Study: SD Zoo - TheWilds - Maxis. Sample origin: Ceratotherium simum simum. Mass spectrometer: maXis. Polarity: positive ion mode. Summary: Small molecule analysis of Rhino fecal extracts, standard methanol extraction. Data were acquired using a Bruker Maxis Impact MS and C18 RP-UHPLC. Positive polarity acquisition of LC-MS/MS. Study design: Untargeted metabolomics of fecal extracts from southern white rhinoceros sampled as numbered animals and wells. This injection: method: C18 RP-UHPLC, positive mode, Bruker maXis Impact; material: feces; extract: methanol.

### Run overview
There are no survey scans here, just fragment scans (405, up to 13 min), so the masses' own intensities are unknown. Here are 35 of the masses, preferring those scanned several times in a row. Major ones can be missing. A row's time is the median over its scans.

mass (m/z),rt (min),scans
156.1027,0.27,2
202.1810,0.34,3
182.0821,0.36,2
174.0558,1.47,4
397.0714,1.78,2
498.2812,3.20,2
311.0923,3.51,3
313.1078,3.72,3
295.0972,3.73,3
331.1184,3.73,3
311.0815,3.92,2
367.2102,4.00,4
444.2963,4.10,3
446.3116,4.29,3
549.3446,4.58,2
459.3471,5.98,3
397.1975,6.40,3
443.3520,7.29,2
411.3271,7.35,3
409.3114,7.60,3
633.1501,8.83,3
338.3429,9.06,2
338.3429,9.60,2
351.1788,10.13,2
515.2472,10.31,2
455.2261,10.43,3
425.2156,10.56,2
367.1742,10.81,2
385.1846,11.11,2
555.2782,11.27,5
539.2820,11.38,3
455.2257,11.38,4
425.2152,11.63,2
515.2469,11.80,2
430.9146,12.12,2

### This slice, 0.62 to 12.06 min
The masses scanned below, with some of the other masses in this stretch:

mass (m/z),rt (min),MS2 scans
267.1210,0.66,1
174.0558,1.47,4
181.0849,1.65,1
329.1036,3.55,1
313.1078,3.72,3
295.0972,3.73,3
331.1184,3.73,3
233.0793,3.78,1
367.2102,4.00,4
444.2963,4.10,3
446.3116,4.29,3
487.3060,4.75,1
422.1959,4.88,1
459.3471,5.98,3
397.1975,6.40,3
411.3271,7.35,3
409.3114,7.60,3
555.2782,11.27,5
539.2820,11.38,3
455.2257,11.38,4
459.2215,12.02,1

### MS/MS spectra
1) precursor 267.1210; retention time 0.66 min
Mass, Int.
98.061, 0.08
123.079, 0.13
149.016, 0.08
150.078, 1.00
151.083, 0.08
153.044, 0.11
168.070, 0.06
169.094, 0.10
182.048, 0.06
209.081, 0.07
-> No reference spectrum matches. No confident formula.

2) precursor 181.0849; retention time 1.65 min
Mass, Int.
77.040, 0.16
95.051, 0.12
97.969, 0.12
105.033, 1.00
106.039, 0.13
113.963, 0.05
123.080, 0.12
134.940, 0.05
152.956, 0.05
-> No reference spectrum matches. Formula candidates: C10H13O3+, score 0.30.

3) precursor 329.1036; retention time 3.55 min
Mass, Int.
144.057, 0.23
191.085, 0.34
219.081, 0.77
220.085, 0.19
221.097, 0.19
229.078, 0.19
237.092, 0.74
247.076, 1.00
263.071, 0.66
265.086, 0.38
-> Ion C18H17O6+, likely [M+H]+ of C18H16O6; structure open.
Peak formulas, by exact mass: 191.085: C15H11+ loss of C3H6O6; 219.081: C16H11O+ loss of C2H6O5; 221.097: C16H13O+ loss of C2H4O5; 237.092: C16H13O2+ loss of C2H4O4; 247.076: C17H11O2+; 263.071: C17H11O3+; 265.086: C17H13O3+ loss of CH2O2 + H2O

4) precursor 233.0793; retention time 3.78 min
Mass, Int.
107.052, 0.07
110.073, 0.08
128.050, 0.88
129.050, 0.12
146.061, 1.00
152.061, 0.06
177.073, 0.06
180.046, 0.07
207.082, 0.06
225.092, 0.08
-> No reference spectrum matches. No confident formula.

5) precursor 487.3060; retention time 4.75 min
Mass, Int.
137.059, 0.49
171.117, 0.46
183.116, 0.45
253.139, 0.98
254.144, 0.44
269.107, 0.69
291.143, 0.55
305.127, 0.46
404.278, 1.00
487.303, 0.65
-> Ion formula probably C29H43O6+. Another ion of the same compound would help confirm this.

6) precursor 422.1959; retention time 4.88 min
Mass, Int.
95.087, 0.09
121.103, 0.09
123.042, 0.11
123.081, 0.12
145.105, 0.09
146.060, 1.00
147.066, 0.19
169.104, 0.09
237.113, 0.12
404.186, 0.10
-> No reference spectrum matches. Formula candidates: C17H32N3O7S+, score 0.17. Fragments with one fitting formula: 121.103 C9H13+, 95.087 C7H11+.

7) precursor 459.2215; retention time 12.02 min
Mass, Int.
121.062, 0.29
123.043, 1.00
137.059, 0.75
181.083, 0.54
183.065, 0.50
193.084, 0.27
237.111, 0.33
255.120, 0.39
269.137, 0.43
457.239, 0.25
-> Ion formula probably C20H36NaO10+. Another ion of the same compound would help confirm this.
Peak formulas, by exact mass: 121.062: C6H10NaO+; 181.083: C8H14NaO3+; 193.084: C9H14NaO3+; 237.111: C11H18NaO4+; 255.120: C11H20NaO5+; 269.137: C12H22NaO5+ loss of C8H14O5

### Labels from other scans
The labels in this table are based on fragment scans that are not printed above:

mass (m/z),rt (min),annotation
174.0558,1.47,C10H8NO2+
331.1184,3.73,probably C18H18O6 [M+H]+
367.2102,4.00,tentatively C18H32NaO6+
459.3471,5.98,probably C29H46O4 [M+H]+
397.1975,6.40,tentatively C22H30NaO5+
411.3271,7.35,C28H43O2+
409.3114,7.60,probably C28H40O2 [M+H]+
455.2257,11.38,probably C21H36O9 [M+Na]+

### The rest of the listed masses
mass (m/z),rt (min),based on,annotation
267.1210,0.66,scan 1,unlabelled
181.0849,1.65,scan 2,unlabelled
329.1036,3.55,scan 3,probably C18H16O6 [M+H]+
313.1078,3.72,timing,probably [M+H-H2O]+ of the molecule that gives 331.1184 (C18H18O6)
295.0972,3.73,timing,probably [M+H-2H2O]+ of the molecule that gives 331.1184 (C18H18O6)
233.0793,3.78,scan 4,unlabelled
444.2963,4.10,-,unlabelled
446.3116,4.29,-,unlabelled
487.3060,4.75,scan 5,tentatively C29H43O6+
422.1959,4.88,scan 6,unlabelled
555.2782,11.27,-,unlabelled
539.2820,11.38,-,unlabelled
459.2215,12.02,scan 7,tentatively C20H36NaO10+

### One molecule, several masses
- At 3.73 min, 3 masses probably come from one molecule, C18H18O6: 331.1184 [M+H]+, 313.1078 [M+H-H2O]+ and 295.0972 [M+H-2H2O]+.